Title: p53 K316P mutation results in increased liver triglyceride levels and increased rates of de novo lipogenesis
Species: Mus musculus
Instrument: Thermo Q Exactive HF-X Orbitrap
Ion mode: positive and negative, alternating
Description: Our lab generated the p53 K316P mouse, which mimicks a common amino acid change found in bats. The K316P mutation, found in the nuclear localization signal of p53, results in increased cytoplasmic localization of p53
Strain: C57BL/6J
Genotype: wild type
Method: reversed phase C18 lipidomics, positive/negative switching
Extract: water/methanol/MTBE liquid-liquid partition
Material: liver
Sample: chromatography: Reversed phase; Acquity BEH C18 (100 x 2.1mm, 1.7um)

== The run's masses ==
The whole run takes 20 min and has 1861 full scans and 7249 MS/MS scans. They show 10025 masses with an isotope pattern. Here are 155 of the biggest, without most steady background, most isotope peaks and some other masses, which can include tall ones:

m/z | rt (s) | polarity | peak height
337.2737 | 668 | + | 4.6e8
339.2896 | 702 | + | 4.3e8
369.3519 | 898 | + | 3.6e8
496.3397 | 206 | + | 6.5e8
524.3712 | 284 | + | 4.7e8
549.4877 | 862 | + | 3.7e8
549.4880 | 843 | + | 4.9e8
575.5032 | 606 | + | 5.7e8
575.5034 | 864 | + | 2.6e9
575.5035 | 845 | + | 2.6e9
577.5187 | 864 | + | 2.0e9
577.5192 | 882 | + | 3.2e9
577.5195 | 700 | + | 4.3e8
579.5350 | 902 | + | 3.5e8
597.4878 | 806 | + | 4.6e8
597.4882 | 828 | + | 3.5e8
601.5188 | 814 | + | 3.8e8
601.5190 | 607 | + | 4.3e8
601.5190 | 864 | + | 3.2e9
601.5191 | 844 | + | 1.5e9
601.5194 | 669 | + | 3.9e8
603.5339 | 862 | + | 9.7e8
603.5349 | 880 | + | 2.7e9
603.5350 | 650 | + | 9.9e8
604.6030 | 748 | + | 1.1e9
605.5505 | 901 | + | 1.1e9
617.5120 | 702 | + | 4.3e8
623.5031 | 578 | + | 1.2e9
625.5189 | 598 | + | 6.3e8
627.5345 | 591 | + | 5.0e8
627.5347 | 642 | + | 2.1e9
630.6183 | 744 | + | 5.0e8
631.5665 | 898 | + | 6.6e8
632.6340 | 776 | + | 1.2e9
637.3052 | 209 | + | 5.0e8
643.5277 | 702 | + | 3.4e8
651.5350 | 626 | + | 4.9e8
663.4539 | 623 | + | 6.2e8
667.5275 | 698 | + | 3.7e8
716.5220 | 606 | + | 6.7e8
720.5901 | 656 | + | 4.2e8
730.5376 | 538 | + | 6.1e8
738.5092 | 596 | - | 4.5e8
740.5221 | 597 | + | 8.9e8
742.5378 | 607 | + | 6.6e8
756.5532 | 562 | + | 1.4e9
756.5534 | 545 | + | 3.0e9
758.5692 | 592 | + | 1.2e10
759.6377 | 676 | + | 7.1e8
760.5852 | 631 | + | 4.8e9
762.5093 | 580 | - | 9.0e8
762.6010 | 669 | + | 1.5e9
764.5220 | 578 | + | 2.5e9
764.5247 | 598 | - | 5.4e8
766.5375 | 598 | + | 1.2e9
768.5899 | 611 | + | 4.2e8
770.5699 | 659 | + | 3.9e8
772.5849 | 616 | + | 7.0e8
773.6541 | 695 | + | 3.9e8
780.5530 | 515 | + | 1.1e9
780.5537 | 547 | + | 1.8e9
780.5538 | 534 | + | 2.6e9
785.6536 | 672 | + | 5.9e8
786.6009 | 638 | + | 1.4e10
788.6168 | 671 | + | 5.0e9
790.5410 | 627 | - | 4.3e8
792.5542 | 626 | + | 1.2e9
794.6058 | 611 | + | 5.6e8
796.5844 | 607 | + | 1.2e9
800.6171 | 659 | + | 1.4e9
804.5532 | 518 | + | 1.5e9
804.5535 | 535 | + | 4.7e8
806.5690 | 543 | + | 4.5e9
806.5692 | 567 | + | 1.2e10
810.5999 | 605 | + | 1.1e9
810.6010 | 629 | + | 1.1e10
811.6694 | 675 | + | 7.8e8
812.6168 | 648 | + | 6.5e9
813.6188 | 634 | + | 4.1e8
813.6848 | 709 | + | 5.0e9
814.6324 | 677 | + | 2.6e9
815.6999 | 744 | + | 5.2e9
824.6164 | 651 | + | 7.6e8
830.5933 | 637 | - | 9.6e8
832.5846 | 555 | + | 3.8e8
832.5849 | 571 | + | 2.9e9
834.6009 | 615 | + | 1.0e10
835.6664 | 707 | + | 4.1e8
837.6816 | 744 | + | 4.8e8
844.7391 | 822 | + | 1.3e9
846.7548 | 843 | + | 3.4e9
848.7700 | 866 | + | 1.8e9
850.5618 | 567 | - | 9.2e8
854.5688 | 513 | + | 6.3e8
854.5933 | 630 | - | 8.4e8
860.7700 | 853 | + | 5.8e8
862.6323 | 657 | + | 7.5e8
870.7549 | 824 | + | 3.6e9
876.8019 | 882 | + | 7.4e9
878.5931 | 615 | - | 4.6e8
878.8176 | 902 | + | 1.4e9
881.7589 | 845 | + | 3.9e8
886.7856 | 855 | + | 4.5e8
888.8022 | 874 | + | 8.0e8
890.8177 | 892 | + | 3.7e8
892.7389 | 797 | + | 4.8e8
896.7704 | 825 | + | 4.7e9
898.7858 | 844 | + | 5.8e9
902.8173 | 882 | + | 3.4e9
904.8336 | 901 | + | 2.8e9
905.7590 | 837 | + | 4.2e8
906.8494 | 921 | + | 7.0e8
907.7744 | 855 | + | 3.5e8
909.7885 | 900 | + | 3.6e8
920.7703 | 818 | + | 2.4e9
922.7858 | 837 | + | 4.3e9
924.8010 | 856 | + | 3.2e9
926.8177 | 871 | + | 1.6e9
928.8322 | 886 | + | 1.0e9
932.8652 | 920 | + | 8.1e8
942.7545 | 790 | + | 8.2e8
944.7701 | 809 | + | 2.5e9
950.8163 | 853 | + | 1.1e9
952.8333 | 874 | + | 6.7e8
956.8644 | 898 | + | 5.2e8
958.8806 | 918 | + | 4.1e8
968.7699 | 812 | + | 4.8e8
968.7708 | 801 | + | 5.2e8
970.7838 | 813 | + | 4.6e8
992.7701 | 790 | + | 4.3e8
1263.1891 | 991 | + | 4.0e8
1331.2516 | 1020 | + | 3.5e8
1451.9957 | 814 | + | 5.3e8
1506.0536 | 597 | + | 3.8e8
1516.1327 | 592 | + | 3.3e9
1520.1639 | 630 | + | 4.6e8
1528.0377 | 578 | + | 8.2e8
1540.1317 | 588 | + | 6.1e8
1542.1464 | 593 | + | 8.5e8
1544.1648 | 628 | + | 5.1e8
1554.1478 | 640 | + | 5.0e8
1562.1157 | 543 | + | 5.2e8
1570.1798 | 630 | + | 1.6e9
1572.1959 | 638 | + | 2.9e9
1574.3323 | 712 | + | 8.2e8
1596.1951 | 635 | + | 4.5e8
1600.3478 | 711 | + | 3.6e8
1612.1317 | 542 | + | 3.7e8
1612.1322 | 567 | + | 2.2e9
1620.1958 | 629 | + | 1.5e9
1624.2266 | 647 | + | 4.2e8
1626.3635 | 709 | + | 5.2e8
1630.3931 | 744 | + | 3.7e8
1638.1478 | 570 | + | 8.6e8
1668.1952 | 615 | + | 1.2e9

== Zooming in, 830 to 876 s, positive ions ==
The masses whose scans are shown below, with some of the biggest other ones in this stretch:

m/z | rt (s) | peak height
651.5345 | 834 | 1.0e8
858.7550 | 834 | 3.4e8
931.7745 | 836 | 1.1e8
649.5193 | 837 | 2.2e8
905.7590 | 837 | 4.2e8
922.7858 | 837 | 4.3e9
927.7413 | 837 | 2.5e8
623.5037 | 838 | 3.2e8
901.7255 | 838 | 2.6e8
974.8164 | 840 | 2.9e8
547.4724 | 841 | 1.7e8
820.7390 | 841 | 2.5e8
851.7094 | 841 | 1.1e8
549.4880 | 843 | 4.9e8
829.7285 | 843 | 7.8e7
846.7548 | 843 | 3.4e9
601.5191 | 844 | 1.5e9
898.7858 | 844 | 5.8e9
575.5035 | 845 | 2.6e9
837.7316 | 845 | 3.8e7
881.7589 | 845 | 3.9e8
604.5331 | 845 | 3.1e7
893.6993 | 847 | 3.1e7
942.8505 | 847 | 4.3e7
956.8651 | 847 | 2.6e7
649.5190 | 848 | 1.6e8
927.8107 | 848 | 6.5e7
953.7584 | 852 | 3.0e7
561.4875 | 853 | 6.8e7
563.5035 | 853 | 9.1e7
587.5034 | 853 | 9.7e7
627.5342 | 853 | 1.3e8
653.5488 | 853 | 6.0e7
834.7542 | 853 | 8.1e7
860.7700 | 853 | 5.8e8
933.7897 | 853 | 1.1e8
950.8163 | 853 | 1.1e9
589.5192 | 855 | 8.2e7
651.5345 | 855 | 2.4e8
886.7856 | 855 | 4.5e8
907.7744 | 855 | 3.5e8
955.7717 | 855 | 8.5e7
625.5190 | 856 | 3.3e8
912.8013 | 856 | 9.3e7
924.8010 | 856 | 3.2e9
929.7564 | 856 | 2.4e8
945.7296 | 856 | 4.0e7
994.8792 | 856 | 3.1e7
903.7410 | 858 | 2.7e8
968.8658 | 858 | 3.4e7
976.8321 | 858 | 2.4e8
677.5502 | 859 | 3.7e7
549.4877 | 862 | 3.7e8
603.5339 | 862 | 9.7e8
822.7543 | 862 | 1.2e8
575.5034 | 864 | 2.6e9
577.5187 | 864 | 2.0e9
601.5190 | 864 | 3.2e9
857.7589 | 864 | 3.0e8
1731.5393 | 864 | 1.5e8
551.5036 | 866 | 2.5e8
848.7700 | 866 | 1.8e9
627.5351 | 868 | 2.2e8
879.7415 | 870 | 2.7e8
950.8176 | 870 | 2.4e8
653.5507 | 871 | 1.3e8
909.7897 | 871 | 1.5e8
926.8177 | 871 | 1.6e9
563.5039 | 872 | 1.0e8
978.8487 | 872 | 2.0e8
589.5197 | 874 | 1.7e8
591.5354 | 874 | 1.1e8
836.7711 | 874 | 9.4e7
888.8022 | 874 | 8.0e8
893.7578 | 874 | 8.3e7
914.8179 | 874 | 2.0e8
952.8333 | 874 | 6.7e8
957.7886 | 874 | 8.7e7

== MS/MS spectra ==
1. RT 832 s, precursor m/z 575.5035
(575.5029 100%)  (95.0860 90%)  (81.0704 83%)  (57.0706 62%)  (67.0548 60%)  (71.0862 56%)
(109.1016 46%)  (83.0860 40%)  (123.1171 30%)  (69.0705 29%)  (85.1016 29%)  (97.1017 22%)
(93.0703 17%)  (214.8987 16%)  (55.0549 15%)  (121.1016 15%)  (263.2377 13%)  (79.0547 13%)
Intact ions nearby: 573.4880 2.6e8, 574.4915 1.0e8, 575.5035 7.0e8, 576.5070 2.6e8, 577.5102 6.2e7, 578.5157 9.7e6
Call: Ion formula C37H67O4+; adduct and structure open. Likely class: Glycerolipids.
Annotated peaks:
- 55.0549 = C4H7+
- 57.0706 = C4H9+
- 67.0548 = C5H7+
- 69.0705 = C5H9+
- 71.0862 = C5H11+
- 79.0547 = C6H7+
- 81.0704 = C6H9+
- 83.0860 = C6H11+
- 85.1016 = C6H13+
- 93.0703 = C7H9+
- 95.0860 = C7H11+
- 97.1017 = C7H13+
- 109.1016 = C8H13+
- 121.1016 = C9H13+
- 123.1171 = C9H15+
- 263.2377 = C18H31O+
- 575.5029 = precursor

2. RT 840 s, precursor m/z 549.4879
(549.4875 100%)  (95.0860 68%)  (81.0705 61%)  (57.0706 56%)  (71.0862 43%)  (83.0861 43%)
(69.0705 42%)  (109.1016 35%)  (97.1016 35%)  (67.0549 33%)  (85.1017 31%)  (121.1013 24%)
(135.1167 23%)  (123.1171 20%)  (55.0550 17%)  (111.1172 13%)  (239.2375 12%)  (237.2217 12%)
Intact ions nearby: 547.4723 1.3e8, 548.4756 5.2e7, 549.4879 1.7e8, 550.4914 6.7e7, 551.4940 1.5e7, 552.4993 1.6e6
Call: Ion formula C35H65O4+; adduct and structure open.
Annotated peaks:
- 55.0550 = C4H7+
- 57.0706 = C4H9+
- 67.0549 = C5H7+
- 69.0705 = C5H9+
- 71.0862 = C5H11+
- 81.0705 = C6H9+
- 83.0861 = C6H11+
- 85.1017 = C6H13+
- 95.0860 = C7H11+
- 97.1016 = C7H13+
- 109.1016 = C8H13+
- 111.1172 = C8H15+
- 121.1013 = C9H13+
- 123.1171 = C9H15+
- 135.1167 = C10H15+
- 237.2217 = C16H29O+
- 239.2375 = C16H31O+
- 549.4875 = precursor

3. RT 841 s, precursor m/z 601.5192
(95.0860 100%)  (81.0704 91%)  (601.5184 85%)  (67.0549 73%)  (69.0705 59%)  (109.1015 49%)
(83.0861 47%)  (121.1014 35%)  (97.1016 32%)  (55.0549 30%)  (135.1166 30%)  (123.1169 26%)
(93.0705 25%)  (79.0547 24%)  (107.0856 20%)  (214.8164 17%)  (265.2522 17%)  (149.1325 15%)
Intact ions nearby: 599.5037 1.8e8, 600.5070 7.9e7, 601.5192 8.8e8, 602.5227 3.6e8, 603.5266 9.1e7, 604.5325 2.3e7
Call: Ion formula C39H69O4+; adduct and structure open.
Annotated peaks:
- 55.0549 = C4H7+
- 67.0549 = C5H7+
- 69.0705 = C5H9+
- 79.0547 = C6H7+
- 81.0704 = C6H9+
- 83.0861 = C6H11+
- 93.0705 = C7H9+
- 95.0860 = C7H11+
- 97.1016 = C7H13+
- 107.0856 = C8H11+
- 109.1015 = C8H13+
- 121.1014 = C9H13+
- 123.1169 = C9H15+
- 135.1166 = C10H15+
- 149.1325 = C11H17+
- 601.5184 = precursor

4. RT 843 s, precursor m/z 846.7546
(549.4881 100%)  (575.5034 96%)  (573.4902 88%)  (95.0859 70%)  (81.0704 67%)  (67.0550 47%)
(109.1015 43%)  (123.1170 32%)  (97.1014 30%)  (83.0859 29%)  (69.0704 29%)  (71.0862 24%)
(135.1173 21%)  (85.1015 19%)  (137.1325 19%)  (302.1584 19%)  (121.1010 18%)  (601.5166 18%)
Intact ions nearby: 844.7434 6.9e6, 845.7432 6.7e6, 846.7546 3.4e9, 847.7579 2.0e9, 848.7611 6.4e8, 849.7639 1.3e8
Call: Lipid: TG 50:3 (C53H96O6, [M+NH4]+).
Annotated peaks:
- 67.0550 = C5H7+
- 69.0704 = C5H9+
- 71.0862 = C5H11+
- 81.0704 = C6H9+
- 83.0859 = C6H11+
- 85.1015 = C6H13+
- 95.0859 = C7H11+
- 97.1014 = C7H13+
- 109.1015 = C8H13+
- 121.1010 = C9H13+
- 123.1170 = C9H15+
- 135.1173 = C10H15+
- 137.1325 = C10H17+
- 549.4881 = C35H65O4+
- 573.4902 = C37H65O4+
- 575.5034 = C37H67O4+

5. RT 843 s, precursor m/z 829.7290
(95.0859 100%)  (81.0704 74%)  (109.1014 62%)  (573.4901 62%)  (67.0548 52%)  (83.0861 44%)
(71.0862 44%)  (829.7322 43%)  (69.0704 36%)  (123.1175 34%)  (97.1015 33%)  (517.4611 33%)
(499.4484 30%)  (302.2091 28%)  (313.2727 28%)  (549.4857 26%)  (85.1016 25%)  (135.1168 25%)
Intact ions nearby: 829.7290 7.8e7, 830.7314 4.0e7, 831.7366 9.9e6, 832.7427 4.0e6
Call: Appears at about the same time as scan 4, and together they fit one molecule, C53H96O6, as [M+NH4]+ there and [M+H]+ here. So this ion is probably C53H97O6+.
Annotated peaks:
- 67.0548 = C5H7+
- 69.0704 = C5H9+
- 71.0862 = C5H11+
- 81.0704 = C6H9+
- 83.0861 = C6H11+
- 85.1016 = C6H13+
- 95.0859 = C7H11+
- 97.1015 = C7H13+
- 109.1014 = C8H13+
- 123.1175 = C9H15+
- 135.1168 = C10H15+
- 517.4611 = C34H61O3+
- 573.4901 = C37H65O4+
- 829.7322 = precursor

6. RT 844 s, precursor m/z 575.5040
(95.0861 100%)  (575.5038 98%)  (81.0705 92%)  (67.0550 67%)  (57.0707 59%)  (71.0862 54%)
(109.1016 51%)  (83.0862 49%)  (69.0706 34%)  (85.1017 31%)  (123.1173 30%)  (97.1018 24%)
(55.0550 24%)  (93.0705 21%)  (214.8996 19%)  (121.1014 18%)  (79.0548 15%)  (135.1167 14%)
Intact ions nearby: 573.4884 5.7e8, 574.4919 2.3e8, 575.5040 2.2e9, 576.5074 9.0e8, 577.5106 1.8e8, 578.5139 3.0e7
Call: Ion formula C37H67O4+; adduct and structure open.
Annotated peaks:
- 55.0550 = C4H7+
- 57.0707 = C4H9+
- 67.0550 = C5H7+
- 69.0706 = C5H9+
- 71.0862 = C5H11+
- 79.0548 = C6H7+
- 81.0705 = C6H9+
- 83.0862 = C6H11+
- 85.1017 = C6H13+
- 93.0705 = C7H9+
- 95.0861 = C7H11+
- 97.1018 = C7H13+
- 109.1016 = C8H13+
- 121.1014 = C9H13+
- 123.1173 = C9H15+
- 135.1167 = C10H15+
- 575.5038 = precursor

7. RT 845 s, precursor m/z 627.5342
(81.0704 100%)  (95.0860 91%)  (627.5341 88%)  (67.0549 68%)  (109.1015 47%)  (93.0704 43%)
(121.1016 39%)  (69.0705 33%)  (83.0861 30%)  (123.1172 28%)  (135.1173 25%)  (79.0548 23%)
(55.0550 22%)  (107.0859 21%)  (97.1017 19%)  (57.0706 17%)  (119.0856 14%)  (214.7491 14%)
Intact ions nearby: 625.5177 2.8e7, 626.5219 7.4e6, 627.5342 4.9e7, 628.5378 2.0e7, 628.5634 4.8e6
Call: Likely formula C41H72O5 ([M+H-H2O]+, ion C41H71O4+). Likely class: Glycerolipids.
Annotated peaks:
- 55.0550 = C4H7+
- 57.0706 = C4H9+
- 67.0549 = C5H7+
- 69.0705 = C5H9+
- 79.0548 = C6H7+
- 81.0704 = C6H9+
- 83.0861 = C6H11+
- 93.0704 = C7H9+
- 95.0860 = C7H11+
- 97.1017 = C7H13+
- 107.0859 = C8H11+
- 109.1015 = C8H13+
- 119.0856 = C9H11+
- 121.1016 = C9H13+
- 123.1172 = C9H15+
- 135.1173 = C10H15+
- 627.5341 = precursor

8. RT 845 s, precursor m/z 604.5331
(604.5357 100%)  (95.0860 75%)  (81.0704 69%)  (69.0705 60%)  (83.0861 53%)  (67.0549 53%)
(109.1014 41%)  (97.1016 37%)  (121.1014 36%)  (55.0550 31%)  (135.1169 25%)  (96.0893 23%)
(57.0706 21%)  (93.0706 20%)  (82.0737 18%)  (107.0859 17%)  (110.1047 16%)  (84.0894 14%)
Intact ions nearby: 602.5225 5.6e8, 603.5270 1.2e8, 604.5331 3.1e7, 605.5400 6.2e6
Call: Small ions: 135.1169 C10H15+, 121.1014 C9H13+, 109.1014 C8H13+, 107.0859 C8H11+, 97.1016 C7H13+, 95.0860 C7H11+, 93.0706 C7H9+, 83.0861 C6H11+, 81.0704 C6H9+, 69.0705 C5H9+, 67.0549 C5H7+, 57.0706 C4H9+, 55.0550 C4H7+. Candidate ion formulas, none certain: C35H74NO4S+, score 0.09.

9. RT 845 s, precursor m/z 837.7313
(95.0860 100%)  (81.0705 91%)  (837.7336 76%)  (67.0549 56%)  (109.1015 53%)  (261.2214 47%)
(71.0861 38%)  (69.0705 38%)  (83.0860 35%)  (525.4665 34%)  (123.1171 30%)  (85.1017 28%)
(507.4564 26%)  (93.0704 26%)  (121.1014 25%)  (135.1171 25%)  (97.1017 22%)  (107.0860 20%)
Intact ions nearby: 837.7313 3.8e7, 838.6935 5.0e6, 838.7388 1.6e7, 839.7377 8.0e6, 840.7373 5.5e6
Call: Ion formula probably C55H97O5+.
Annotated peaks:
- 67.0549 = C5H7+
- 69.0705 = C5H9+
- 71.0861 = C5H11+
- 81.0705 = C6H9+
- 83.0860 = C6H11+
- 85.1017 = C6H13+
- 93.0704 = C7H9+
- 95.0860 = C7H11+
- 97.1017 = C7H13+
- 107.0860 = C8H11+
- 109.1015 = C8H13+
- 121.1014 = C9H13+
- 123.1171 = C9H15+
- 135.1171 = C10H15+
- 261.2214 = C18H29O+
- 507.4564 = C36H59O+
- 525.4665 = C36H61O2+
- 837.7336 = precursor

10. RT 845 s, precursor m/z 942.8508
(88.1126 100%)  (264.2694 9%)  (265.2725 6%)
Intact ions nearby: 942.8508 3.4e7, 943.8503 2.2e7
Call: Ion formula probably C60H112NO6+. A better scan would help confirm this.
Annotated peaks:
- 264.2694 = C18H34N+

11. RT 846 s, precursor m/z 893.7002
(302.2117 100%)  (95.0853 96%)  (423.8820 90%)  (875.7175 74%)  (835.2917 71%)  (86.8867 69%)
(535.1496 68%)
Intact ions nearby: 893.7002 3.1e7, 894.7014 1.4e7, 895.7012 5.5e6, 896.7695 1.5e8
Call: Ion formula C55H98KO6+; adduct and structure open. Another ion of the same compound would help confirm this. Some main peaks are unassigned, so the spectrum may be mixed.

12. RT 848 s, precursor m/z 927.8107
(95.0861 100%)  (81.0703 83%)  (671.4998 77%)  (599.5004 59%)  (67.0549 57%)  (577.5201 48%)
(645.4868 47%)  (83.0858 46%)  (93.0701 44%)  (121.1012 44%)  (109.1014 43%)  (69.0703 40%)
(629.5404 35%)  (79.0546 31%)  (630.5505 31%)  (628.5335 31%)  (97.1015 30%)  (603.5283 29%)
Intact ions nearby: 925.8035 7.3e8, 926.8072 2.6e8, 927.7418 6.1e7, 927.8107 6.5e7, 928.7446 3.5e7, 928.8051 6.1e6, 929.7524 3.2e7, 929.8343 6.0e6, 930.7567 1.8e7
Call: Ion formula C58H107N2O6+; adduct and structure open. Another ion of the same compound would help confirm this.
Annotated peaks:
- 67.0549 = C5H7+
- 69.0703 = C5H9+
- 79.0546 = C6H7+
- 81.0703 = C6H9+
- 83.0858 = C6H11+
- 93.0701 = C7H9+
- 95.0861 = C7H11+
- 97.1015 = C7H13+
- 109.1014 = C8H13+
- 121.1012 = C9H13+
- 577.5201 = C37H69O4+
- 599.5004 = C34H67N2O6+
- 628.5335 = C40H70NO4+
- 629.5404 = C40H71NO4+•
- 630.5505 = C40H72NO4+
- 645.4868 = C38H65N2O6+

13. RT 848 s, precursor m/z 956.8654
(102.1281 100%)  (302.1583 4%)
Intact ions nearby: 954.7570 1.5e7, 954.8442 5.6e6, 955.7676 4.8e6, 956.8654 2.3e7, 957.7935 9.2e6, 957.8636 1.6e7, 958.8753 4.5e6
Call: Ion formula probably C61H114NO6+. Likely class: Glycerolipids.

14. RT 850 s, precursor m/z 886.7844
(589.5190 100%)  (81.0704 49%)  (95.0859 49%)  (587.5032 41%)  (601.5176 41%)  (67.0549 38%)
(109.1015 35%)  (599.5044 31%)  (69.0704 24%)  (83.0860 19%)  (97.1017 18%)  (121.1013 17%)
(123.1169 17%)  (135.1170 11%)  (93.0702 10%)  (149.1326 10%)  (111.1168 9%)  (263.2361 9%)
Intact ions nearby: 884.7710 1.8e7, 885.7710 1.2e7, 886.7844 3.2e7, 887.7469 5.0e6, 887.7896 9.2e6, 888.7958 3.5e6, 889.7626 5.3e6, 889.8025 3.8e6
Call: Level 3: TG 53:4 | C56H100O6 | [M+NH4]+. Sum composition; the individual chains are not resolved.
Annotated peaks:
- 67.0549 = C5H7+
- 69.0704 = C5H9+
- 81.0704 = C6H9+
- 83.0860 = C6H11+
- 93.0702 = C7H9+
- 95.0859 = C7H11+
- 97.1017 = C7H13+
- 109.1015 = C8H13+
- 111.1168 = C8H15+
- 121.1013 = C9H13+
- 123.1169 = C9H15+
- 135.1170 = C10H15+
- 149.1326 = C11H17+
- 587.5032 = C38H67O4+
- 589.5190 = C38H69O4+
- 599.5044 = C39H67O4+

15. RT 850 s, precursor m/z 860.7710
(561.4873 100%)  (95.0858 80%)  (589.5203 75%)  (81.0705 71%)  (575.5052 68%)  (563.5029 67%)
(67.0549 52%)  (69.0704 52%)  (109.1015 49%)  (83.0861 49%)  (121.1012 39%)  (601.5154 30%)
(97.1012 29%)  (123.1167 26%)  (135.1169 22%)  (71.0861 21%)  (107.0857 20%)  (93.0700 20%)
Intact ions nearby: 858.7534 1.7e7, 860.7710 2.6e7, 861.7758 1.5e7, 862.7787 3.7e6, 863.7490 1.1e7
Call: [M+NH4]+ of TG 51:3, C54H98O6 (rule-based lipid annotation).
Annotated peaks:
- 67.0549 = C5H7+
- 69.0704 = C5H9+
- 71.0861 = C5H11+
- 81.0705 = C6H9+
- 83.0861 = C6H11+
- 93.0700 = C7H9+
- 95.0858 = C7H11+
- 97.1012 = C7H13+
- 107.0857 = C8H11+
- 109.1015 = C8H13+
- 121.1012 = C9H13+
- 123.1167 = C9H15+
- 135.1169 = C10H15+
- 561.4873 = C36H65O4+
- 563.5029 = C36H67O4+
- 575.5052 = C37H67O4+
- 589.5203 = C38H69O4+

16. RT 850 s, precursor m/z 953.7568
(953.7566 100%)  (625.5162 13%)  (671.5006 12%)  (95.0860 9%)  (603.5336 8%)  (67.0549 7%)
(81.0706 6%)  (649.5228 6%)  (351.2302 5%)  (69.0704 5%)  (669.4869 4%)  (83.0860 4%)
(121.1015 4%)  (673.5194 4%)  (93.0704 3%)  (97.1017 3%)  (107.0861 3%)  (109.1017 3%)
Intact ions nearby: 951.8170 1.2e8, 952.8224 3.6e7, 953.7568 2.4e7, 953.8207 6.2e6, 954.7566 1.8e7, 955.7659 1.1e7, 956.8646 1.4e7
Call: Ion formula probably C61H102NaO6+.
Annotated peaks:
- 67.0549 = C5H7+
- 69.0704 = C5H9+
- 81.0706 = C6H9+
- 83.0860 = C6H11+
- 93.0704 = C7H9+
- 95.0860 = C7H11+
- 97.1017 = C7H13+
- 107.0861 = C8H11+
- 109.1017 = C8H13+
- 121.1015 = C9H13+
- 351.2302 = C22H32NaO2+
- 603.5336 = C37H72NaO4+
- 625.5162 = C39H70NaO4+
- 649.5228 = C43H69O4+
- 669.4869 = C43H66NaO4+
- 671.5006 = C43H68NaO4+
- 953.7566 = precursor

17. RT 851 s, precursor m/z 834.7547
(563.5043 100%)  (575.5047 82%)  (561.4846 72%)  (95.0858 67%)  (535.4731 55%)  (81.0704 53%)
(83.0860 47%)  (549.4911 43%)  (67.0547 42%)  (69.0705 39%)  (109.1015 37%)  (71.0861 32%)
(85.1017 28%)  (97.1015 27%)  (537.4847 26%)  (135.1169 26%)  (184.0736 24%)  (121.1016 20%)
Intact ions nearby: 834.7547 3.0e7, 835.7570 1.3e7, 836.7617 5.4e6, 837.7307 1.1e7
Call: Level 3: TG 49:2 | C52H96O6 | [M+NH4]+.
Annotated peaks:
- 67.0547 = C5H7+
- 69.0705 = C5H9+
- 71.0861 = C5H11+
- 81.0704 = C6H9+
- 83.0860 = C6H11+
- 85.1017 = C6H13+
- 95.0858 = C7H11+
- 97.1015 = C7H13+
- 109.1015 = C8H13+
- 121.1016 = C9H13+
- 135.1169 = C10H15+
- 535.4731 = C34H63O4+
- 549.4911 = C35H65O4+
- 563.5043 = C36H67O4+
- 575.5047 = C37H67O4+

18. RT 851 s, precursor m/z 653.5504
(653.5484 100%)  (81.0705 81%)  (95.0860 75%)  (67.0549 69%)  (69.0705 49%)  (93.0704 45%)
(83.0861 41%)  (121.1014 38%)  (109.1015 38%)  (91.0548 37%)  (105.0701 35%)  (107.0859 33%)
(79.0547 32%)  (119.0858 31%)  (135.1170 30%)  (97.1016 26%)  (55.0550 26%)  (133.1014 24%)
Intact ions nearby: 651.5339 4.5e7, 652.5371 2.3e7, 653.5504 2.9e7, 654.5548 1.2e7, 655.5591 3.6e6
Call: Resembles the [M+H-H2O]+ spectrum of DG 34:1 (m/z 577.5190); the precursor differs by +C6H4. Ion formula C43H73O4+. Treat the relationship as a lead only.
Annotated peaks:
- 55.0550 = C4H7+
- 67.0549 = C5H7+
- 69.0705 = C5H9+
- 79.0547 = C6H7+
- 81.0705 = C6H9+
- 83.0861 = C6H11+
- 93.0704 = C7H9+
- 95.0860 = C7H11+
- 97.1016 = C7H13+
- 107.0859 = C8H11+
- 109.1015 = C8H13+
- 121.1014 = C9H13+
- 133.1014 = C10H13+
- 135.1170 = C10H15+
- 653.5484 = precursor

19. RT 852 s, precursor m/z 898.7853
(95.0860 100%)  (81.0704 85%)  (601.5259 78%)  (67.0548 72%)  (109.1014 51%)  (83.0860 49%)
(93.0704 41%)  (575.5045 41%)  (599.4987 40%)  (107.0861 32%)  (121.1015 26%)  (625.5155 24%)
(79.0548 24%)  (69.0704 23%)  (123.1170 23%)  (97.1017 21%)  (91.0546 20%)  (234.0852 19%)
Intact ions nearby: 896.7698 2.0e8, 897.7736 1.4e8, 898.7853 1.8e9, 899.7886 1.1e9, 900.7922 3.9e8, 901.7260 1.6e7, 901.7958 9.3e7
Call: Ion formula probably C57H104NO6+.
Annotated peaks:
- 67.0548 = C5H7+
- 69.0704 = C5H9+
- 79.0548 = C6H7+
- 81.0704 = C6H9+
- 83.0860 = C6H11+
- 91.0546 = C7H7+
- 93.0704 = C7H9+
- 95.0860 = C7H11+
- 97.1017 = C7H13+
- 107.0861 = C8H11+
- 109.1014 = C8H13+
- 121.1015 = C9H13+
- 123.1170 = C9H15+
- 575.5045 = C37H67O4+

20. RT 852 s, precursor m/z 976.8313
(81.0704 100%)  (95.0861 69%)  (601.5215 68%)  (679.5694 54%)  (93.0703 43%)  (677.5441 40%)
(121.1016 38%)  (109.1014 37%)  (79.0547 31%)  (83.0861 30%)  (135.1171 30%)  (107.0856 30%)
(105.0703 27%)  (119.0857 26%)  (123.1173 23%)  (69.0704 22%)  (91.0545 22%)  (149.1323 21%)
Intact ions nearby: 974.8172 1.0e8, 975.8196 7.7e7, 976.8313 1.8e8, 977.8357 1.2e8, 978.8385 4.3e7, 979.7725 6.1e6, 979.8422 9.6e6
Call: [M+NH4]+ of TG 60:8, C63H106O6 (rule-based lipid annotation).
Annotated peaks:
- 69.0704 = C5H9+
- 79.0547 = C6H7+
- 81.0704 = C6H9+
- 83.0861 = C6H11+
- 91.0545 = C7H7+
- 93.0703 = C7H9+
- 95.0861 = C7H11+
- 105.0703 = C8H9+
- 107.0856 = C8H11+
- 109.1014 = C8H13+
- 119.0857 = C9H11+
- 121.1016 = C9H13+
- 123.1173 = C9H15+
- 135.1171 = C10H15+
- 149.1323 = C11H17+
- 601.5215 = C39H69O4+
- 679.5694 = C45H75O4+

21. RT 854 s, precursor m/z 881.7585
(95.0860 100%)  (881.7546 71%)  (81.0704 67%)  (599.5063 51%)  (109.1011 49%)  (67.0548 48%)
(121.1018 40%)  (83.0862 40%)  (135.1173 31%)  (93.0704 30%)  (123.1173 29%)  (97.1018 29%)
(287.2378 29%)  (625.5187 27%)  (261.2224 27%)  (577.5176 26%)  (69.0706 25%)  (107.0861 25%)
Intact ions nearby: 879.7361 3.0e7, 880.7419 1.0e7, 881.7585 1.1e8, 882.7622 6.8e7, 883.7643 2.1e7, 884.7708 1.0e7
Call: Likely formula C55H102O6 ([M+Na]+, ion C55H102NaO6+). Likely class: Glycerolipids.
Annotated peaks:
- 67.0548 = C5H7+
- 69.0706 = C5H9+
- 81.0704 = C6H9+
- 83.0862 = C6H11+
- 93.0704 = C7H9+
- 95.0860 = C7H11+
- 97.1018 = C7H13+
- 107.0861 = C8H11+
- 109.1011 = C8H13+
- 121.1018 = C9H13+
- 123.1173 = C9H15+
- 135.1173 = C10H15+
- 261.2224 = C18H29O+
- 287.2378 = C20H31O+
- 577.5176 = C35H70NaO4+
- 599.5063 = C39H67O4+
- 625.5187 = C39H70NaO4+
- 881.7546 = precursor

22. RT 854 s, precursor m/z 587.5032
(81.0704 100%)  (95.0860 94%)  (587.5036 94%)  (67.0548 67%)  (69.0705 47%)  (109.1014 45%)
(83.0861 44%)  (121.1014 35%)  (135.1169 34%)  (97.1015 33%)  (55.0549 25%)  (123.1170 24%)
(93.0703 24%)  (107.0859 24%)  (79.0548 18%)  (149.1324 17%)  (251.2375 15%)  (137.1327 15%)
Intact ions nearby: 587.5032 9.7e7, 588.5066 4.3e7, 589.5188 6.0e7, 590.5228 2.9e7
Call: Comes out with scan 14, which has this ion among its fragments, so it may be a piece broken off in the ion source. Without that clue: Ion formula C38H67O4+; adduct and structure open.
Annotated peaks:
- 55.0549 = C4H7+
- 67.0548 = C5H7+
- 69.0705 = C5H9+
- 79.0548 = C6H7+
- 81.0704 = C6H9+
- 83.0861 = C6H11+
- 93.0703 = C7H9+
- 95.0860 = C7H11+
- 97.1015 = C7H13+
- 107.0859 = C8H11+
- 109.1014 = C8H13+
- 121.1014 = C9H13+
- 123.1170 = C9H15+
- 135.1169 = C10H15+
- 137.1327 = C10H17+
- 149.1324 = C11H17+
- 251.2375 = C17H31O+
- 587.5036 = precursor

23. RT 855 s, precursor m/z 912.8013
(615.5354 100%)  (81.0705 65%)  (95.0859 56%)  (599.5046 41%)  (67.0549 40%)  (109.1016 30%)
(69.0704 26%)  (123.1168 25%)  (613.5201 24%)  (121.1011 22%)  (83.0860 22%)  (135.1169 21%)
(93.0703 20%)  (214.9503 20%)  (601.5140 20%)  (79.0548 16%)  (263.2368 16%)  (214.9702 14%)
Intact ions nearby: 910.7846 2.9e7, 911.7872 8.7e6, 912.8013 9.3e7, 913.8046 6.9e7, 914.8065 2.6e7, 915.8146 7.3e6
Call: triacylglycerol; TG 55:5; C58H102O6; [M+NH4]+.
Annotated peaks:
- 67.0549 = C5H7+
- 69.0704 = C5H9+
- 79.0548 = C6H7+
- 81.0705 = C6H9+
- 83.0860 = C6H11+
- 93.0703 = C7H9+
- 95.0859 = C7H11+
- 109.1016 = C8H13+
- 121.1011 = C9H13+
- 123.1168 = C9H15+
- 135.1169 = C10H15+
- 263.2368 = C18H31O+
- 599.5046 = C39H67O4+
- 613.5201 = C40H69O4+
- 615.5354 = C40H71O4+

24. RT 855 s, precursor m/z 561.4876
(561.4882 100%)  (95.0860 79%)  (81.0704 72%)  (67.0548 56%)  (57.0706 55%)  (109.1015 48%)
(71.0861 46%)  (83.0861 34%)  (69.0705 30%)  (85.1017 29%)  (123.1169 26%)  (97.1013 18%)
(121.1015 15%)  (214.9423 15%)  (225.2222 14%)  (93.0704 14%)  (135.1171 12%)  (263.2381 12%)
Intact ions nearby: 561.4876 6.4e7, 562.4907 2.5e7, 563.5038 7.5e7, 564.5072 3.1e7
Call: Comes out with scan 15, which has this ion among its fragments, so it may be a piece broken off in the ion source. From this scan alone: Ion formula C36H65O4+; adduct and structure open.
Annotated peaks:
- 57.0706 = C4H9+
- 67.0548 = C5H7+
- 69.0705 = C5H9+
- 71.0861 = C5H11+
- 81.0704 = C6H9+
- 83.0861 = C6H11+
- 85.1017 = C6H13+
- 93.0704 = C7H9+
- 95.0860 = C7H11+
- 97.1013 = C7H13+
- 109.1015 = C8H13+
- 121.1015 = C9H13+
- 123.1169 = C9H15+
- 135.1171 = C10H15+
- 225.2222 = C15H29O+
- 263.2381 = C18H31O+
- 561.4882 = precursor
Possible structures for C36H66O5 [M+H-H2O]+ (probability):
- CCCCCCC(O)CC=CCCCCCCCC(=O)OC(=O)CCCCCCCC=CCC(O)CCCCCC, p=4%
- CCCCCC=CCC(CCCCCCCCC(=O)O)OC(CC=CCCCCC)CCCCCCCCC(=O)O, p=4%
- CCCCCCC(CC=CCCCCCCCC(=O)O)OC(CC=CCCCCCCCC(=O)O)CCCCCC, p=4%
- CCCCCCC(O)CC=CCCCCCCCC(=O)OC(CC=CCCCCCCCC(=O)O)CCCCCC, p=3%
- something else, p=85%

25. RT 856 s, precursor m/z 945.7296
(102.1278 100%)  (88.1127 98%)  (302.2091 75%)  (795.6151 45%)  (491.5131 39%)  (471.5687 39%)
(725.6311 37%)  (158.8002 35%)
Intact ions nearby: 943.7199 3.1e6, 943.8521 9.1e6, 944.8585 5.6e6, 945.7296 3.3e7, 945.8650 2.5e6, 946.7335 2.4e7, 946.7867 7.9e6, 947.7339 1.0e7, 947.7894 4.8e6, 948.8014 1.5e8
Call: Ion formula probably C59H102KO6+. Another ion of the same compound would help confirm this. Some main peaks are unassigned, so the spectrum may be mixed.

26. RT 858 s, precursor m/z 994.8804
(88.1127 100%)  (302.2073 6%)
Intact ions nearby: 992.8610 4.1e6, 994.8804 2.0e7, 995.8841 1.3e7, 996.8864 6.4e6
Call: Ion formula probably C64H116NO6+.

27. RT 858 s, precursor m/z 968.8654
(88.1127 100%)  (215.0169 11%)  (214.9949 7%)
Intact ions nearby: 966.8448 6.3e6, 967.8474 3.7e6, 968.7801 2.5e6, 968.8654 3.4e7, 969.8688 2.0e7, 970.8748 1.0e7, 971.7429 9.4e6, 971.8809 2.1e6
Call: Ion formula probably C62H114NO6+.

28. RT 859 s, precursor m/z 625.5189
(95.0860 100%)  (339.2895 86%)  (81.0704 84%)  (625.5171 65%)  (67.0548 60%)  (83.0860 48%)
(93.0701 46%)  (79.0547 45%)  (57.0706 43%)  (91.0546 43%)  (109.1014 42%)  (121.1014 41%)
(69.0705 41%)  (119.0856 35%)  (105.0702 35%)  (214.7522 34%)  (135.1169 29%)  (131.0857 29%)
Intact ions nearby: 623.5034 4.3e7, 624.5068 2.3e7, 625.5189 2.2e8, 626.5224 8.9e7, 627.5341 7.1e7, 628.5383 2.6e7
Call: Small ions: 135.1169 C10H15+, 131.0857 C10H11+, 121.1014 C9H13+, 119.0856 C9H11+, 109.1014 C8H13+, 105.0702 C8H9+, 95.0860 C7H11+, 93.0701 C7H9+, 91.0546 C7H7+, 83.0860 C6H11+, 81.0704 C6H9+, 79.0547 C6H7+, 69.0705 C5H9+, 67.0548 C5H7+, 57.0706 C4H9+. Commonly read as 91.0546 (benzyl or tropylium), though other structures fit.

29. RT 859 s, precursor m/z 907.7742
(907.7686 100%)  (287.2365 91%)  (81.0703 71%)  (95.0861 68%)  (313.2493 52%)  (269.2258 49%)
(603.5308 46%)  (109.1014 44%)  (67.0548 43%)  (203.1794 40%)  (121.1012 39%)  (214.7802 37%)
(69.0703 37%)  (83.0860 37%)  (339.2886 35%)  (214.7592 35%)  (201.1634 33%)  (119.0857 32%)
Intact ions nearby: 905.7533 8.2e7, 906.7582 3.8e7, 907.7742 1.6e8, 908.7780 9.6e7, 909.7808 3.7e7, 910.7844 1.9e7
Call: Appears at about the same time as scan 25, and together they fit one molecule, C59H102O6, as [M+K]+ there and [M+H]+ here. From this scan alone: Small ions: 121.1012 C9H13+, 119.0857 C9H11+, 109.1014 C8H13+, 95.0861 C7H11+, 83.0860 C6H11+, 81.0703 C6H9+, 69.0703 C5H9+, 67.0548 C5H7+.

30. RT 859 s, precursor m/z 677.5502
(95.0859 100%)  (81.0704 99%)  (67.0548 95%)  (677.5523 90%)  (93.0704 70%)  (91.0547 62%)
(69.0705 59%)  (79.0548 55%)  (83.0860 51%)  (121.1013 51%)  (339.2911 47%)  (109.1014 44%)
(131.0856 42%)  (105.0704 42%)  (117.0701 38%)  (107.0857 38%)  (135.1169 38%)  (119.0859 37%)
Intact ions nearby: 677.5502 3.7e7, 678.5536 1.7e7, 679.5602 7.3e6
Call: Ion formula probably C45H73O4+.
Annotated peaks:
- 67.0548 = C5H7+
- 69.0705 = C5H9+
- 79.0548 = C6H7+
- 81.0704 = C6H9+
- 83.0860 = C6H11+
- 91.0547 = C7H7+
- 93.0704 = C7H9+
- 95.0859 = C7H11+
- 105.0704 = C8H9+
- 107.0857 = C8H11+
- 109.1014 = C8H13+
- 117.0701 = C9H9+
- 119.0859 = C9H11+
- 121.1013 = C9H13+
- 131.0856 = C10H11+
- 135.1169 = C10H15+
- 339.2911 = C21H39O3+
- 677.5523 = precursor

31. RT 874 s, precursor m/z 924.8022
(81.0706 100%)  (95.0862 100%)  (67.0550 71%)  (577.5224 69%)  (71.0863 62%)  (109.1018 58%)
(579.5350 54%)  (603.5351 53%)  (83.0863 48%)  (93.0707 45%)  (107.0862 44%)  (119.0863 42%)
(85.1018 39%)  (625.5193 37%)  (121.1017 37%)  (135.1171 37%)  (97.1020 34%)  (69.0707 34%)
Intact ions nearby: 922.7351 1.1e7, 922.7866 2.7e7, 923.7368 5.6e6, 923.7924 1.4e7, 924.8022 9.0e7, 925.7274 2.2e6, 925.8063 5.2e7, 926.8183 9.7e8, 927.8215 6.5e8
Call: This mass peaks at the same time as that of scan 25, and the two masses fit one molecule, C59H102O6, as [M+K]+ there and [M+NH4]+ here. Level 3: TG 56:6 | C59H102O6 | [M+NH4]+.
Annotated peaks:
- 67.0550 = C5H7+
- 69.0707 = C5H9+
- 71.0863 = C5H11+
- 81.0706 = C6H9+
- 83.0863 = C6H11+
- 85.1018 = C6H13+
- 93.0707 = C7H9+
- 95.0862 = C7H11+
- 97.1020 = C7H13+
- 107.0862 = C8H11+
- 109.1018 = C8H13+
- 119.0863 = C9H11+
- 121.1017 = C9H13+
- 135.1171 = C10H15+
- 577.5224 = C37H69O4+
- 579.5350 = C37H71O4+
- 603.5351 = C39H71O4+
- 625.5193 = C41H69O4+

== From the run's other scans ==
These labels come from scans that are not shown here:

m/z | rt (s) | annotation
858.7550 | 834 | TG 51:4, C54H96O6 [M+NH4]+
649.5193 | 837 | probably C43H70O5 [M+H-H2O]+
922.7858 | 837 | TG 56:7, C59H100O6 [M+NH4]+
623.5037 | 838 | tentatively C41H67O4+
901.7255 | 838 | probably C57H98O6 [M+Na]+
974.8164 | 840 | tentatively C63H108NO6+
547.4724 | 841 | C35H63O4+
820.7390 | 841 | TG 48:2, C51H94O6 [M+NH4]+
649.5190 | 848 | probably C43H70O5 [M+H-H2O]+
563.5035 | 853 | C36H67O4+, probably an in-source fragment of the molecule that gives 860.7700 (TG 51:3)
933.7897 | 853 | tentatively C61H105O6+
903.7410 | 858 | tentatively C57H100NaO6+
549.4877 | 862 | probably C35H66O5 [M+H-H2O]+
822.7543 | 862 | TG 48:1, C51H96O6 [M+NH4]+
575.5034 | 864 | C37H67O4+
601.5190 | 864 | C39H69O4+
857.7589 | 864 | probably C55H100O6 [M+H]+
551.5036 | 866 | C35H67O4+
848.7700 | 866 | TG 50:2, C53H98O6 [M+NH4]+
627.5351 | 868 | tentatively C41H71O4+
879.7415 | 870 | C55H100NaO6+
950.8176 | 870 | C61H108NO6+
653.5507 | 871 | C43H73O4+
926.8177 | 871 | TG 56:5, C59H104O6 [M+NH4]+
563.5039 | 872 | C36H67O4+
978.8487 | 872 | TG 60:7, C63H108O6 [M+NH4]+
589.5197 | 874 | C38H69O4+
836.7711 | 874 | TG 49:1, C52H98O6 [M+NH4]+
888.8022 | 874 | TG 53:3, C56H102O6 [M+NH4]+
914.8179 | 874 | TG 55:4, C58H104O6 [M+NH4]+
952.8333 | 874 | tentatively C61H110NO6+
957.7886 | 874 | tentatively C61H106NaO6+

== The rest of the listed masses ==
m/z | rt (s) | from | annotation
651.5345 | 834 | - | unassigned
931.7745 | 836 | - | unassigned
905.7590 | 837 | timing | probably [M+H]+ of the molecule that gives 922.7858 (TG 56:7)
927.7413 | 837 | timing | probably [M+Na]+ of the molecule that gives 922.7858 (TG 56:7)
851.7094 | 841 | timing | probably [M+Na]+ of the molecule that gives 846.7548 (TG 50:3)
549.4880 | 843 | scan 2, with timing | C35H65O4+, probably an in-source fragment of the molecule that gives 846.7548 (TG 50:3)
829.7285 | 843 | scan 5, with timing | probably [M+H]+ of the molecule that gives 846.7548 (TG 50:3)
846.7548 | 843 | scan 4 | TG 50:3, C53H96O6 [M+NH4]+
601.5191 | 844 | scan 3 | C39H69O4+
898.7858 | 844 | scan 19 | tentatively C57H104NO6+
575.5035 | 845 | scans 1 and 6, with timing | C37H67O4+, probably an in-source fragment of the molecule that gives 898.7858 (tentatively C57H104NO6+)
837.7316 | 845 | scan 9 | tentatively C55H97O5+
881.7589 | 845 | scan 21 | probably C55H102O6 [M+Na]+
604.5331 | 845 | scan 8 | unassigned
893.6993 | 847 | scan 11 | probably C55H98KO6+ (the spectrum may be mixed)
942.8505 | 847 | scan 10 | tentatively C60H112NO6+
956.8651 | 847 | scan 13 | tentatively C61H114NO6+
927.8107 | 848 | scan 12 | probably C58H107N2O6+
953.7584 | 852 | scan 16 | tentatively C61H102NaO6+
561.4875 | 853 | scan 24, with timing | C36H65O4+, probably an in-source fragment of the molecule that gives 860.7700 (TG 51:3)
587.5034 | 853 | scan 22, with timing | C38H67O4+, probably an in-source fragment of the molecule that gives 886.7856 (TG 53:4)
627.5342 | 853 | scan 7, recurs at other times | probably C41H72O5 [M+H-H2O]+ (perhaps background, or a peak's tail)
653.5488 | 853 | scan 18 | C43H73O4+
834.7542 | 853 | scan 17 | TG 49:2, C52H96O6 [M+NH4]+
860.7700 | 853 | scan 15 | TG 51:3, C54H98O6 [M+NH4]+
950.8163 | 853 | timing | probably [M+NH4]+ of the molecule that gives 933.7897 (tentatively C61H104O6)
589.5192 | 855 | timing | probably an in-source fragment of the molecule that gives 860.7700 (TG 51:3)
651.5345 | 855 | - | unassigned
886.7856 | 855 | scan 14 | TG 53:4, C56H100O6 [M+NH4]+
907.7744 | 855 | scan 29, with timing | probably [M+H]+ of the molecule that gives 924.8010 (TG 56:6)
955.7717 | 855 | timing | probably [M+Na]+ of the molecule that gives 933.7897 (tentatively C61H104O6)
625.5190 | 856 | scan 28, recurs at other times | unassigned (perhaps background, or a peak's tail)
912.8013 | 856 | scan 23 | TG 55:5, C58H102O6 [M+NH4]+
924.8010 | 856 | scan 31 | TG 56:6, C59H102O6 [M+NH4]+
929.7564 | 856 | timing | probably [M+Na]+ of the molecule that gives 924.8010 (TG 56:6)
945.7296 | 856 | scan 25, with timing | probably [M+K]+ of the molecule that gives 924.8010 (TG 56:6)
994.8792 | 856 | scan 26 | tentatively C64H116NO6+
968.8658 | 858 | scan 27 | tentatively C62H114NO6+
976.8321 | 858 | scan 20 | TG 60:8, C63H106O6 [M+NH4]+
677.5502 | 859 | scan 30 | tentatively C45H73O4+
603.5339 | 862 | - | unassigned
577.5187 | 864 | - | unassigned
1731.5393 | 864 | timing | probably [2M+NH4]+ of the molecule that gives 857.7589 (C55H100O6)
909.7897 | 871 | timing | probably [M+H]+ of the molecule that gives 926.8177 (TG 56:5)
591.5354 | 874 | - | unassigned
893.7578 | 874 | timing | probably [M+Na]+ of the molecule that gives 888.8022 (TG 53:3)

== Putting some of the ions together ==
- At 837 s, 3 masses probably come from one molecule, TG 56:7 (C59H100O6): 922.7858 [M+NH4]+, 905.7590 [M+H]+ and 927.7413 [M+Na]+.
- At 843 s, 4 masses probably come from one molecule, TG 50:3 (C53H96O6): 846.7548 [M+NH4]+, 829.7285 [M+H]+, 851.7094 [M+Na]+ and 549.4880 fragment.
- At 853 s, 4 masses probably come from one molecule, TG 51:3 (C54H98O6): 860.7700 [M+NH4]+, 561.4875 fragment, 563.5035 fragment and 589.5192 fragment.
- At 853 s, 3 masses probably come from one molecule, C61H104O6: 933.7897 [M+H]+, 955.7717 [M+Na]+ and 950.8163 [M+NH4]+.
- At 855 s, 2 masses probably come from one molecule, TG 53:4 (C56H100O6): 886.7856 [M+NH4]+ and 587.5034 fragment.
- At 856 s, 4 masses probably come from one molecule, TG 56:6 (C59H102O6): 924.8010 [M+NH4]+, 907.7744 [M+H]+, 929.7564 [M+Na]+ and 945.7296 [M+K]+.
- At 864 s, 2 masses probably come from one molecule, C55H100O6: 857.7589 [M+H]+ and 1731.5393 [2M+NH4]+.
- At 871 s, 2 masses probably come from one molecule, TG 56:5 (C59H104O6): 926.8177 [M+NH4]+ and 909.7897 [M+H]+.
- At 874 s, 2 masses probably come from one molecule, TG 53:3 (C56H102O6): 888.8022 [M+NH4]+ and 893.7578 [M+Na]+.